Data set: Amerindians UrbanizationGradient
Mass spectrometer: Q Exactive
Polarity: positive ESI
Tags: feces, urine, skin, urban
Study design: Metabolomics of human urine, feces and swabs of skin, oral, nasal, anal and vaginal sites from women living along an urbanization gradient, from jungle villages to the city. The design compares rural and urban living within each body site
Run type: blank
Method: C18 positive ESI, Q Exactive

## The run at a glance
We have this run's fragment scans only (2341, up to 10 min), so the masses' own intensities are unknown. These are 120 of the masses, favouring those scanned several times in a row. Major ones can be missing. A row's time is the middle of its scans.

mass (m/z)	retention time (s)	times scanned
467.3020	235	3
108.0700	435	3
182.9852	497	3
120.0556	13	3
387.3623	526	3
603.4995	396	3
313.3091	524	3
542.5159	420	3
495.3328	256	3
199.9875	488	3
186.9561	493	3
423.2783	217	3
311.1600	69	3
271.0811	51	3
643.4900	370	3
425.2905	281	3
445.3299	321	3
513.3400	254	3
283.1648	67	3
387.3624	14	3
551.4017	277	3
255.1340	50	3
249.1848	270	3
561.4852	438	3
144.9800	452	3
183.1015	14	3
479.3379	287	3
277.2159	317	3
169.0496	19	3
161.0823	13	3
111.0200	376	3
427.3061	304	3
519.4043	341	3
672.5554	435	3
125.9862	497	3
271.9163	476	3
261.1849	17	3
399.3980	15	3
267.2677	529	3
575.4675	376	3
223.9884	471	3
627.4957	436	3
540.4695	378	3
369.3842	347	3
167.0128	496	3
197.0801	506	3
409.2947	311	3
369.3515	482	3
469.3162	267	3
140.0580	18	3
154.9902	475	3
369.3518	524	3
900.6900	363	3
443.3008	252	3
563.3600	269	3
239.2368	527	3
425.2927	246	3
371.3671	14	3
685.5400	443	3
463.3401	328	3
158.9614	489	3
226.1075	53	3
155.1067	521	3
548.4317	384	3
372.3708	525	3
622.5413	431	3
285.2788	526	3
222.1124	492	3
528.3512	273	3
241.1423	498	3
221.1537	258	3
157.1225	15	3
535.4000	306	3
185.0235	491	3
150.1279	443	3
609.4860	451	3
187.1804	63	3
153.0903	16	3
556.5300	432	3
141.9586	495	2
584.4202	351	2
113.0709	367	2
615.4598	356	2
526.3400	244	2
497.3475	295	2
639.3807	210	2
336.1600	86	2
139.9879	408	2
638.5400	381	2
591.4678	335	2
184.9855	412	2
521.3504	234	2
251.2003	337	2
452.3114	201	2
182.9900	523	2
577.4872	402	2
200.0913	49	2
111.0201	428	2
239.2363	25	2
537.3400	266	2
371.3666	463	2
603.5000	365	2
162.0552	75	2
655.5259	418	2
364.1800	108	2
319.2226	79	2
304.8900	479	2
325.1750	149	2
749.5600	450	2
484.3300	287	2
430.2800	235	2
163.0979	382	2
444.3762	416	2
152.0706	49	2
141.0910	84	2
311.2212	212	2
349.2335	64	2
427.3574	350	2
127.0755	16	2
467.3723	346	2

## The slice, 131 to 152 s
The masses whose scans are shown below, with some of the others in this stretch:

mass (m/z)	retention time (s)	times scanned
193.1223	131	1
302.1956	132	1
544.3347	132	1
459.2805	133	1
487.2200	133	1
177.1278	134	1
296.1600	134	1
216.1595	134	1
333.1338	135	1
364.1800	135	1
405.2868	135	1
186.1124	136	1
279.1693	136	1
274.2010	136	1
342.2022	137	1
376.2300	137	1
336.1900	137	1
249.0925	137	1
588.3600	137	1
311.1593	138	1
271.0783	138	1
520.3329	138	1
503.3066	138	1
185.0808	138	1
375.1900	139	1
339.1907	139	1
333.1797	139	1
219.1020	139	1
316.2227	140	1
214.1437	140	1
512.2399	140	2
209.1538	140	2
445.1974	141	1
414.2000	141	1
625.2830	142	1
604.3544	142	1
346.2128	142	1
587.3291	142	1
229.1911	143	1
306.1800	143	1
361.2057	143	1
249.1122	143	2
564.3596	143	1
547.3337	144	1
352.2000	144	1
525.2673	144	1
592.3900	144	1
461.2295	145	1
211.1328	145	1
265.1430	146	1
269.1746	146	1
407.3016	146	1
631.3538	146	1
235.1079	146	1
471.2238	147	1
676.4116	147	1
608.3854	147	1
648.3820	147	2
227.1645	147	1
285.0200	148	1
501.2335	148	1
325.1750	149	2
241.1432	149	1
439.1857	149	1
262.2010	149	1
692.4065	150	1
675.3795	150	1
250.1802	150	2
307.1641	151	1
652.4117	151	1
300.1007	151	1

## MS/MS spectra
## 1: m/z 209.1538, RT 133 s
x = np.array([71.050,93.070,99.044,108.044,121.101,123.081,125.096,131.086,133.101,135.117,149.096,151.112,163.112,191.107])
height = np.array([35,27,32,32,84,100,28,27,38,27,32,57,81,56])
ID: Losses from the precursor: C2H6O to 163.112. Tentative formulas, best first: C13H21O2+ 0.85. If C13H21O2+: assigned product ions: 163.112 C11H15O+, 151.112 C10H15O+, 149.096 C10H13O+, 131.086 C10H11+, 125.096 C8H13O+, 123.081 C8H11O+, 99.044 C5H7O2+, 93.070 C7H9+, 71.050 C4H7O+. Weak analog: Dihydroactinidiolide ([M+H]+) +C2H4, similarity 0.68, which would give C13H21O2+.

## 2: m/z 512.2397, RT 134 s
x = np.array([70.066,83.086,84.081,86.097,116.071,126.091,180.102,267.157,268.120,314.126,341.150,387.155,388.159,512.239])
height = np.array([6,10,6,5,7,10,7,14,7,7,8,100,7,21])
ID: Low-mass fragments fit 116.071 C5H10NO2+, 84.081 C5H10N+, 83.086 C6H11+, 70.066 C4H8N+.

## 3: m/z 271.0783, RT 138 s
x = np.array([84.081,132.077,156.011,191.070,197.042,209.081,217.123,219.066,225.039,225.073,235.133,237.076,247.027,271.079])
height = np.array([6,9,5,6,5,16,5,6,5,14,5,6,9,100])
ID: Losses from the precursor: CH2O2 to 225.073.

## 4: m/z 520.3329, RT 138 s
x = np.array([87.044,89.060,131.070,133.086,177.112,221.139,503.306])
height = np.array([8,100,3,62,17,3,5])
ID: [M+NH4]+, C22H46O12, OCCOCCOCCOCCOCCOCCOCCOCCOCCOCCOCCO, undecaethylene glycol [level 2].
Assigned peaks: m/z 87.044 C4H7O2+ | m/z 89.060 C4H9O2+ (piece *CCOCCO) | m/z 131.070 C6H11O3+ | m/z 177.112 C8H17O4+ (piece *CCOCCOCCOCCO) | m/z 221.139 C10H21O5+ (piece *CCOCCOCCOCCOCCO) | m/z 503.306 C22H47O12+ (NH3 lost)

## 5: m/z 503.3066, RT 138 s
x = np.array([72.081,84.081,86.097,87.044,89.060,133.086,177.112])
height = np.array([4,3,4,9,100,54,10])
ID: Comes out with scan 4, and together they fit one molecule, C22H46O12, as [M+NH4]+ there and [M+H]+ here. C22H46O12, seen as [M+H]+. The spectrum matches undecaethylene glycol, O(CCOCCOCCO)CCOCCOCCOCCOCCOCCOCCOCCO (MSI level 2).
Assigned peaks: m/z 87.044 C4H7O2+ | m/z 89.060 C4H9O2+ (piece *CCOCCO) | m/z 177.112 C8H17O4+ (piece *CCOCCOCCOCCO)

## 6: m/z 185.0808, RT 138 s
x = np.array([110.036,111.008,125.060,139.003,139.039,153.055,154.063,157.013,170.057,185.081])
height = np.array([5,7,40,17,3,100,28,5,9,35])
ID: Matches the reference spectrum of 3,4,5-Trimethoxyphenol. Formula C9H12O4, ion [M+H]+, structure O(C)c1cc(O)cc(OC)c1OC.
Assigned peaks: m/z 125.060 C7H9O2+ (C2H4O2 lost) | m/z 139.039 C7H7O3+ (C2H6O lost) | m/z 153.055 C8H9O3+ (CH4O lost) | m/z 154.063 C8H10O3+• | m/z 185.081 C9H13O4+ (precursor)

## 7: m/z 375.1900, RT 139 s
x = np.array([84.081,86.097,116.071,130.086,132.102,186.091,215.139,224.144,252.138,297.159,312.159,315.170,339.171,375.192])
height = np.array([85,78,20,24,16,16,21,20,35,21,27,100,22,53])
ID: C20H27N2O5+; most likely C20H26N2O5 as [M+H]+. No structure assigned.
Assigned peaks: m/z 84.081 C5H10N+ | m/z 86.097 C5H12N+ | m/z 116.071 C5H10NO2+ | m/z 130.086 C6H12NO2+ | m/z 132.102 C6H14NO2+ | m/z 186.091 C12H12NO+ | m/z 215.139 C10H19N2O3+ | m/z 224.144 C16H18N+ | m/z 252.138 C17H18NO+ | m/z 297.159 C18H21N2O2+ (C2H6O3 lost) | m/z 312.159 C19H22NO3+ (CH5NO2 lost) | m/z 315.170 C18H23N2O3+ (C2H4O2 lost) | m/z 339.171 C20H23N2O3+ (2 H2O lost) | m/z 375.192 C20H27N2O5+ (precursor)

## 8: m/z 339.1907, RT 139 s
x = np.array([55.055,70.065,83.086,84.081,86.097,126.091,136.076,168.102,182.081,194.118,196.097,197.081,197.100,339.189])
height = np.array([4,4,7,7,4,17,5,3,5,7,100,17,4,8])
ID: Tentative formulas, best first: C17H27N2O5+ 0.90. If right, neutral C17H26N2O5, [M+H]+. If C17H27N2O5+: fragment formulas: 197.081 C10H13O4+, 196.097 C10H14NO3+, 194.118 C11H16NO2+, 182.081 C9H12NO3+, 136.076 C8H10NO+, 126.091 C7H12NO+, 84.081 C5H10N+, 83.086 C6H11+, 70.065 C4H8N+.

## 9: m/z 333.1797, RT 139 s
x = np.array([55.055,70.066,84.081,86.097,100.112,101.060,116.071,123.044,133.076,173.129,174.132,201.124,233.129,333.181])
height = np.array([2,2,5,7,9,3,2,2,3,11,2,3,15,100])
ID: Tentative composition C18H25N2O4+. This spectrum alone may not be enough to confirm it.
Assigned peaks: m/z 55.055 C4H7+ | m/z 70.066 C4H8N+ | m/z 84.081 C5H10N+ | m/z 86.097 C5H12N+ | m/z 100.112 C6H14N+ | m/z 101.060 C5H9O2+ | m/z 116.071 C5H10NO2+ | m/z 123.044 C7H7O2+ | m/z 133.076 C8H9N2+ | m/z 173.129 C8H17N2O2+ | m/z 201.124 C9H17N2O3+ | m/z 233.129 C13H17N2O2+ | m/z 333.181 C18H25N2O4+ (precursor)

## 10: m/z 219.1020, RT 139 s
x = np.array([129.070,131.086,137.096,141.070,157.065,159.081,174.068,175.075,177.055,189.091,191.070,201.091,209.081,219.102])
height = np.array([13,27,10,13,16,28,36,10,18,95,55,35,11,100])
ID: Ion formula C13H15O3+; adduct and structure open.
Assigned peaks: m/z 129.070 C10H9+ (C3H6O3 lost) | m/z 131.086 C10H11+ (C3H4O3 lost) | m/z 137.096 C9H13O+ (C4H2O2 lost) | m/z 141.070 C11H9+ (C2H6O3 lost) | m/z 157.065 C11H9O+ (C2H6O2 lost) | m/z 159.081 C11H11O+ (C2H4O2 lost) | m/z 174.068 C11H10O2+• | m/z 175.075 C11H11O2+ (C2H4O lost) | m/z 177.055 C10H9O3+ (C3H6 lost) | m/z 189.091 C12H13O2+ (CH2O lost) | m/z 191.070 C11H11O3+ (C2H4 lost) | m/z 201.091 C13H13O2+ (H2O lost) | m/z 219.102 C13H15O3+ (precursor)

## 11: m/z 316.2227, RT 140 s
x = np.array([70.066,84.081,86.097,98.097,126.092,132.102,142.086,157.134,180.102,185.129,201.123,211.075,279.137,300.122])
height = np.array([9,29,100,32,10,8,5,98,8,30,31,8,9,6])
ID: C15H30N3O4+; most likely C15H29N3O4 as [M+H]+. No structure assigned.
Ranked candidates for C15H29N3O4 [M+H]+: 0.08 Ala-Ile-Ile, CCC(C)C(NC(=O)C(NC(=O)C(C)N)C(C)CC)C(=O)O | 0.06 Ala-Ile-Leu, CCC(C)C(NC(=O)C(C)N)C(=O)NC(CC(C)C)C(=O)O | 0.05 Ala-Leu-Ile, CCC(C)C(NC(=O)C(CC(C)C)NC(=O)C(C)N)C(=O)O | 0.03 Ala-Leu-Leu, CC(C)CC(NC(=O)C(CC(C)C)NC(=O)C(C)N)C(=O)O | 0.78 something else
Assigned peaks: m/z 70.066 C4H8N+ | m/z 84.081 C5H10N+ | m/z 86.097 C5H12N+ | m/z 98.097 C6H12N+ | m/z 126.092 C7H12NO+ | m/z 132.102 C6H14NO2+ | m/z 142.086 C7H12NO2+ | m/z 157.134 C8H17N2O+ | m/z 185.129 C9H17N2O2+ | m/z 201.123 C9H17N2O3+

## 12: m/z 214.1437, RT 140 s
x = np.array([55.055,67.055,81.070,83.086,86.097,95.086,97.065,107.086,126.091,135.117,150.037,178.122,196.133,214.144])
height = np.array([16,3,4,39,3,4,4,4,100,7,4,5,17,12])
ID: Ion formula C11H20NO3+; adduct and structure open.
Assigned peaks: m/z 55.055 C4H7+ | m/z 83.086 C6H11+ | m/z 95.086 C7H11+ | m/z 97.065 C6H9O+ | m/z 126.091 C7H12NO+ (C4H8O2 lost) | m/z 178.122 C11H16NO+ (2 H2O lost) | m/z 196.133 C11H18NO2+ (H2O lost) | m/z 214.144 C11H20NO3+ (precursor)

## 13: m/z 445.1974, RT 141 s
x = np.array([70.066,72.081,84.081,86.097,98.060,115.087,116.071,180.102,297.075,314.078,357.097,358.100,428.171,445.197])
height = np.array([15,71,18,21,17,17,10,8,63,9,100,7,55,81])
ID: Losses from the precursor: NH3 to 428.171. Tentative formulas, best first: C23H29N2O7+ 0.66; C24H25N6O3+ 0.10. If C23H29N2O7+: peaks explained: 428.171 C23H26NO7+, 357.097 C19H17O7+, 297.075 C17H13O5+, 180.102 C10H14NO2+, 116.071 C5H10NO2+, 115.087 C5H11N2O+, 98.060 C5H8NO+, 86.097 C5H12N+, 84.081 C5H10N+, 72.081 C4H10N+, 70.066 C4H8N+.

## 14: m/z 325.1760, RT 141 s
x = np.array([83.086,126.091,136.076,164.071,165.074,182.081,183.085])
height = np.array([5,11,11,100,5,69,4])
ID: Tentative composition C16H25N2O5+. This spectrum alone may not be enough to confirm it.
Assigned peaks: m/z 83.086 C6H11+ | m/z 126.091 C7H12NO+ | m/z 136.076 C8H10NO+ | m/z 164.071 C9H10NO2+ | m/z 182.081 C9H12NO3+

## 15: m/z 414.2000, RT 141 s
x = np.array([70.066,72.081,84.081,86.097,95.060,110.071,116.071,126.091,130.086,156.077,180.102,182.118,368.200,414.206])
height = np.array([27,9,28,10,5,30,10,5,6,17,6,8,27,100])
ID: Low-mass fragments fit 116.071 C5H10NO2+, 95.060 C5H7N2+, 86.097 C5H12N+, 84.081 C5H10N+, 72.081 C4H10N+, 70.066 C4H8N+.

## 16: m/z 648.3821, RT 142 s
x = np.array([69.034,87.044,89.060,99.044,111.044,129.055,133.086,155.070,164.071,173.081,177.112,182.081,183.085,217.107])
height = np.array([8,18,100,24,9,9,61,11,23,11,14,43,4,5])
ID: Tentative composition C28H58NO15+.
Assigned peaks: m/z 69.034 C4H5O+ | m/z 87.044 C4H7O2+ | m/z 89.060 C4H9O2+ | m/z 99.044 C5H7O2+ | m/z 111.044 C6H7O2+ | m/z 129.055 C6H9O3+ | m/z 155.070 C8H11O3+ | m/z 164.071 C9H10NO2+ | m/z 173.081 C8H13O4+ | m/z 177.112 C8H17O4+ | m/z 182.081 C9H12NO3+ | m/z 217.107 C10H17O5+

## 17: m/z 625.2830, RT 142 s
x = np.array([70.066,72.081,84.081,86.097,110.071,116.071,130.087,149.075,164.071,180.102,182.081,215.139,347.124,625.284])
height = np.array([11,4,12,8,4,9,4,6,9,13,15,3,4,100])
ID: Low-mass fragments fit 116.071 C5H10NO2+, 86.097 C5H12N+, 84.081 C5H10N+, 72.081 C4H10N+, 70.066 C4H8N+.

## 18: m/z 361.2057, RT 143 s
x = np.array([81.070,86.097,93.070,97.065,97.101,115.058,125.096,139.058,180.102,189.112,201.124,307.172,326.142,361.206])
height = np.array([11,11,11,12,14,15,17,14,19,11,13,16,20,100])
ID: Low-mass fragments fit 97.101 C7H13+, 93.070 C7H9+, 86.097 C5H12N+, 81.070 C6H9+.

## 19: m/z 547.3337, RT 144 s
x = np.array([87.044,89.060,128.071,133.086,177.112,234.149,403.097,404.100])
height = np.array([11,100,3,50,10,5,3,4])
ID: Likely dodecaethylene glycol, OCCOCCOCCOCCOCCOCCOCCOCCOCCOCCOCCOCCO (C24H50O13, [M+H]+). Class: Organooxygen compounds.
Ranked candidates for C24H50O13 [M+H]+: 0.82 dodecaethylene glycol, OCCOCCOCCOCCOCCOCCOCCOCCOCCOCCOCCOCCO | 0.18 something else
Assigned peaks: m/z 87.044 C4H7O2+ | m/z 89.060 C4H9O2+ (piece *CCOCCO) | m/z 177.112 C8H17O4+ (piece *CCOCCOCCOCCO)

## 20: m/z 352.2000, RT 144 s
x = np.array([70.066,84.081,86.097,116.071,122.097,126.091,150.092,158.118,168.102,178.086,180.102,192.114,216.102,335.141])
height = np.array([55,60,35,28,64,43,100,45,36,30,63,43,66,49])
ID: Low-mass fragments fit 122.097 C8H12N+, 116.071 C5H10NO2+, 86.097 C5H12N+, 84.081 C5H10N+, 70.066 C4H8N+.

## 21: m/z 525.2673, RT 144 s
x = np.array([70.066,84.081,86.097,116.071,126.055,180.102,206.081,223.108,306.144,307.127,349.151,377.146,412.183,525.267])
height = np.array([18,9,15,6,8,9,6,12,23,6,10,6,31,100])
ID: Low-mass fragments fit 116.071 C5H10NO2+, 86.097 C5H12N+, 84.081 C5H10N+, 70.066 C4H8N+.

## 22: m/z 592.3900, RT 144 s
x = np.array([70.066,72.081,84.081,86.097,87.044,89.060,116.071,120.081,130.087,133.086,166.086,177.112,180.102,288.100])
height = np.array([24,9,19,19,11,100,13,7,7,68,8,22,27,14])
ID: Tentative composition C26H58NO13+. A better scan would help confirm this.
Assigned peaks: m/z 87.044 C4H7O2+ | m/z 89.060 C4H9O2+ | m/z 166.086 C9H12NO2+ | m/z 177.112 C8H17O4+ | m/z 180.102 C10H14NO2+

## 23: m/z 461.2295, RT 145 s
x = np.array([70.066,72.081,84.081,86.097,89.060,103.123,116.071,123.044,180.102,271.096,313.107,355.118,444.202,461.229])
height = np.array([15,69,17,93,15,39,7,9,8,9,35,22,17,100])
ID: Tentative composition C24H33N2O7+. A better scan would help confirm this.
Assigned peaks: m/z 70.066 C4H8N+ | m/z 72.081 C4H10N+ | m/z 84.081 C5H10N+ | m/z 86.097 C5H12N+ | m/z 103.123 C5H15N2+ | m/z 116.071 C5H10NO2+ | m/z 123.044 C7H7O2+ | m/z 180.102 C10H14NO2+ | m/z 271.096 C16H15O4+ | m/z 313.107 C18H17O5+ | m/z 444.202 C24H30NO7+ (NH3 lost) | m/z 461.229 C24H33N2O7+ (precursor)

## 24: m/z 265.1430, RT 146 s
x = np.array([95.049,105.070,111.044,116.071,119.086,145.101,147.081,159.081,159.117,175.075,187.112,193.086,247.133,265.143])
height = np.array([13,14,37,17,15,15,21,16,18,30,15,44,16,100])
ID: Losses from the precursor: H2O to 247.133, C6H10O4 to 119.086. Low-mass fragments fit 159.117 C12H15+, 145.101 C11H13+, 119.086 C9H11+, 116.071 C5H10NO2+, 105.070 C8H9+.

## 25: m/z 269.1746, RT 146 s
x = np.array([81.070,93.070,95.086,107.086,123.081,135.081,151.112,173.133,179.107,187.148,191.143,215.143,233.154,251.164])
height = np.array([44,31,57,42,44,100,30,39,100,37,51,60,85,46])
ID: Losses from the precursor: H2O to 251.164, 2 H2O to 233.154, 3 H2O to 215.143. Low-mass fragments fit 107.086 C8H11+, 95.086 C7H11+, 93.070 C7H9+, 81.070 C6H9+.

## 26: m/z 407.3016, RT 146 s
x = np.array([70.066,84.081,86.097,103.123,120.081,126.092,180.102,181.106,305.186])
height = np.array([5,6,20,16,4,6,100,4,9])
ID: Low-mass fragments fit 103.123 C5H15N2+, 86.097 C5H12N+, 84.081 C5H10N+. Tentative formulas, best first: C22H39N4O3+ 0.26.

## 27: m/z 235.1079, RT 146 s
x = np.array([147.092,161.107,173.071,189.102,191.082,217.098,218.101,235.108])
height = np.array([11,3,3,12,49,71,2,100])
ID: [M+H]+ of C12H14N2O3; best candidate, uncertain: 4-(2-hydroxyethyl)-6,7-dimethyl-1H-quinoxaline-2,3-dione, Cc1cc2[nH]c(=O)c(=O)n(CCO)c2cc1C.
Ranked candidates for C12H14N2O3 [M+H]+: 0.56 4-(2-hydroxyethyl)-6,7-dimethyl-1H-quinoxaline-2,3-dione, Cc1cc2[nH]c(=O)c(=O)n(CCO)c2cc1C | 0.44 something else
Assigned peaks: m/z 147.092 C9H11N2+ (C3H4O3 lost) | m/z 161.107 C10H13N2+ (C2H2O3 lost) | m/z 189.102 C11H13N2O+ (CH2O2 lost) | m/z 191.082 C10H11N2O2+ (C2H4O lost) | m/z 217.098 C12H13N2O2+ (H2O lost) | m/z 235.108 C12H15N2O3+ (precursor)

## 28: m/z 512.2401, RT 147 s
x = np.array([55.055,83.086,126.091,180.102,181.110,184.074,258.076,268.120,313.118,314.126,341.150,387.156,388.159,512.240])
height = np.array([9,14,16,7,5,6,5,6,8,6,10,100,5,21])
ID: Low-mass fragments fit 83.086 C6H11+, 55.055 C4H7+.

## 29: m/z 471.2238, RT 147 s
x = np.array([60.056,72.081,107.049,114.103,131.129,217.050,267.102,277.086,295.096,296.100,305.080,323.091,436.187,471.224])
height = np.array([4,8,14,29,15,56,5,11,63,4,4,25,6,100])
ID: C24H31N4O6+; most likely C24H30N4O6 as [M+H]+. No structure assigned.
Assigned peaks: m/z 72.081 C4H10N+ | m/z 107.049 C7H7O+ | m/z 114.103 C5H12N3+ | m/z 131.129 C5H15N4+ | m/z 267.102 C17H15O3+ | m/z 277.086 C18H13O3+ | m/z 295.096 C18H15O4+ | m/z 323.091 C19H15O5+ | m/z 436.187 C24H26N3O5+ (H2O + NH3 lost) | m/z 471.224 C24H31N4O6+ (precursor)

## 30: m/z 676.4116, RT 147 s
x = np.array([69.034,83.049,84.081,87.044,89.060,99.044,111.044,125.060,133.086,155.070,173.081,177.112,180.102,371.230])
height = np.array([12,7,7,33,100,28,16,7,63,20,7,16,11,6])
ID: Tentative composition C30H62NO15+.
Ranked candidates for C30H58O15 [M+NH4]+: 0.12 CCOCCOCCOCCOCCOCCOC1COC2C(OCCOCCOCCOCCOCCOCCO)COC12 (in silico) | 0.88 something else
Assigned peaks: m/z 69.034 C4H5O+ | m/z 83.049 C5H7O+ | m/z 87.044 C4H7O2+ | m/z 89.060 C4H9O2+ | m/z 99.044 C5H7O2+ | m/z 111.044 C6H7O2+ | m/z 125.060 C7H9O2+ | m/z 155.070 C8H11O3+ | m/z 173.081 C8H13O4+ | m/z 177.112 C8H17O4+ | m/z 180.102 C10H14NO2+ | m/z 371.230 C16H35O9+

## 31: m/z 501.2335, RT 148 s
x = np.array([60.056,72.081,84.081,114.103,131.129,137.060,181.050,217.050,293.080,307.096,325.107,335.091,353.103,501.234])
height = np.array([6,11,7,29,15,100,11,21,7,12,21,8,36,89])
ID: Tentative composition C25H33N4O7+.
Assigned peaks: m/z 72.081 C4H10N+ | m/z 84.081 C5H10N+ | m/z 114.103 C5H12N3+ | m/z 131.129 C5H15N4+ | m/z 137.060 C8H9O2+ | m/z 181.050 C9H9O4+ | m/z 293.080 C18H13O4+ | m/z 307.096 C19H15O4+ | m/z 325.107 C19H17O5+ | m/z 353.103 C20H17O6+ | m/z 501.234 C25H33N4O7+ (precursor)

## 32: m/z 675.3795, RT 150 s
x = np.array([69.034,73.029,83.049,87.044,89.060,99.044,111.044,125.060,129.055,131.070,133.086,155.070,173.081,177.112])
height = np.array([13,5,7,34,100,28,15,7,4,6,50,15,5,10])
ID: Tentative composition C30H59O16+.
Assigned peaks: m/z 69.034 C4H5O+ | m/z 73.029 C3H5O2+ | m/z 83.049 C5H7O+ | m/z 87.044 C4H7O2+ | m/z 89.060 C4H9O2+ | m/z 99.044 C5H7O2+ | m/z 111.044 C6H7O2+ | m/z 125.060 C7H9O2+ | m/z 131.070 C6H11O3+ | m/z 155.070 C8H11O3+ | m/z 173.081 C8H13O4+ | m/z 177.112 C8H17O4+

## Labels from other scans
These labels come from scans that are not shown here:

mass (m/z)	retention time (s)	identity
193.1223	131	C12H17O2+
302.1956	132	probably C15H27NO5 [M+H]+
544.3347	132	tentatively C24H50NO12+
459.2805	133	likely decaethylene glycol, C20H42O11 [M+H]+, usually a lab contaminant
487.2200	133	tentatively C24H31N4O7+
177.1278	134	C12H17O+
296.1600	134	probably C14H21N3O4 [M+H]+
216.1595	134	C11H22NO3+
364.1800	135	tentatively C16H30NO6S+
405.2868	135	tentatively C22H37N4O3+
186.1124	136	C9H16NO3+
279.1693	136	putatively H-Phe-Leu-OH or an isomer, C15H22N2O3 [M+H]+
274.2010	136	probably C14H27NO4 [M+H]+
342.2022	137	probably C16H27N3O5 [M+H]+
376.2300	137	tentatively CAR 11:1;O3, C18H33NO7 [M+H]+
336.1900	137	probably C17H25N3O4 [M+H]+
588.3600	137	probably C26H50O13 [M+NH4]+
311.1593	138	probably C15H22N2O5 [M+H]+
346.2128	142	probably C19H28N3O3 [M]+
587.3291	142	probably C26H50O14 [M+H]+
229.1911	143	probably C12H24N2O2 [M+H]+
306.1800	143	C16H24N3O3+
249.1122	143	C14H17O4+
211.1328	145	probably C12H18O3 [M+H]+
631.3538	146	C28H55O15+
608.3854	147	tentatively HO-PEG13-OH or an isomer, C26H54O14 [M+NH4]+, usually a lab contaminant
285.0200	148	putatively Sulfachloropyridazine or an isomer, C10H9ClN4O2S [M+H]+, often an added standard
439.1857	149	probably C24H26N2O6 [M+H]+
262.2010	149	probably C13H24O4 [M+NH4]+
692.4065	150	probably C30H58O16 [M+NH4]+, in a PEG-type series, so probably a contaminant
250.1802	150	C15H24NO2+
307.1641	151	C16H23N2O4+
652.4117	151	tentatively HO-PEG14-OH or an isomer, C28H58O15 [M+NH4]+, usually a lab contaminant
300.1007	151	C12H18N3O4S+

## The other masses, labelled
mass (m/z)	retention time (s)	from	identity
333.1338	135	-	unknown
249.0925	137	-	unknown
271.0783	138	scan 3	unknown
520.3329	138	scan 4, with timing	probably [M+NH4]+ of the molecule that gives 503.3066 (putatively undecaethylene glycol), usually a lab contaminant
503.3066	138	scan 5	putatively undecaethylene glycol, C22H46O12 [M+H]+, usually a lab contaminant
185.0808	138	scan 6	putatively 3,4,5-Trimethoxyphenol, C9H12O4 [M+H]+
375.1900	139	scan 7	probably C20H26N2O5 [M+H]+
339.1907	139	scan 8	unknown
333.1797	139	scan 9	tentatively C18H25N2O4+
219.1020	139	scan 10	C13H15O3+
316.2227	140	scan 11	probably C15H29N3O4 [M+H]+
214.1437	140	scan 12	C11H20NO3+
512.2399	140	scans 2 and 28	unknown
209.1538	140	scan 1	unknown
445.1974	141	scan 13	unknown
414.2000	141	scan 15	unknown
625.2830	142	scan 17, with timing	probably [M+K]+ of the molecule that gives 587.3291 (C26H50O14)
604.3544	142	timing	probably [M+NH4]+ of the molecule that gives 587.3291 (C26H50O14)
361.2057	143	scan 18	unknown
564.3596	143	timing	probably [M+NH4]+ of the molecule that gives 547.3337 (likely dodecaethylene glycol), usually a lab contaminant
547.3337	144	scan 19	likely dodecaethylene glycol, C24H50O13 [M+H]+, usually a lab contaminant
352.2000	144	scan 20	unknown
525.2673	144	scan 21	unknown
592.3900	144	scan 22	tentatively C26H58NO13+
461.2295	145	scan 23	tentatively C24H33N2O7+
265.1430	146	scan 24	unknown
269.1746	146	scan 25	unknown
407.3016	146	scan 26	unknown
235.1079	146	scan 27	tentatively 4-(2-hydroxyethyl)-6,7-dimethyl-1H-quinoxaline-2,3-dione, C12H14N2O3 [M+H]+
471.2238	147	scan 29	probably C24H30N4O6 [M+H]+
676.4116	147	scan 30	tentatively C30H62NO15+
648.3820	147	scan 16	tentatively C28H58NO15+, in a PEG-type series, so probably a contaminant
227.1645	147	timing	probably [M+H-H2O]+ of the molecule that gives 262.2010 (C13H24O4)
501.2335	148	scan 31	tentatively C25H33N4O7+
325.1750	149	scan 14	tentatively C16H25N2O5+
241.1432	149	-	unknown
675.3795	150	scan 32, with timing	probably [M+H]+ of the molecule that gives 692.4065 (C30H58O16), in a PEG-type series, so probably a contaminant

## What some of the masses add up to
- At 138 s, 2 masses probably come from one molecule, putatively undecaethylene glycol (C22H46O12), usually a lab contaminant: 503.3066 [M+H]+ and 520.3329 [M+NH4]+.
- At 142 s, 3 masses probably come from one molecule, C26H50O14: 587.3291 [M+H]+, 604.3544 [M+NH4]+ and 625.2830 [M+K]+.
- At 144 s, 2 masses probably come from one molecule, likely dodecaethylene glycol (C24H50O13), usually a lab contaminant: 547.3337 [M+H]+ and 564.3596 [M+NH4]+.
- At 149 s, 2 masses probably come from one molecule, C13H24O4: 262.2010 [M+NH4]+ and 227.1645 [M+H-H2O]+.
- At 150 s, 2 masses probably come from one molecule, C30H58O16, in a PEG-type series, so probably a contaminant: 692.4065 [M+NH4]+ and 675.3795 [M+H]+.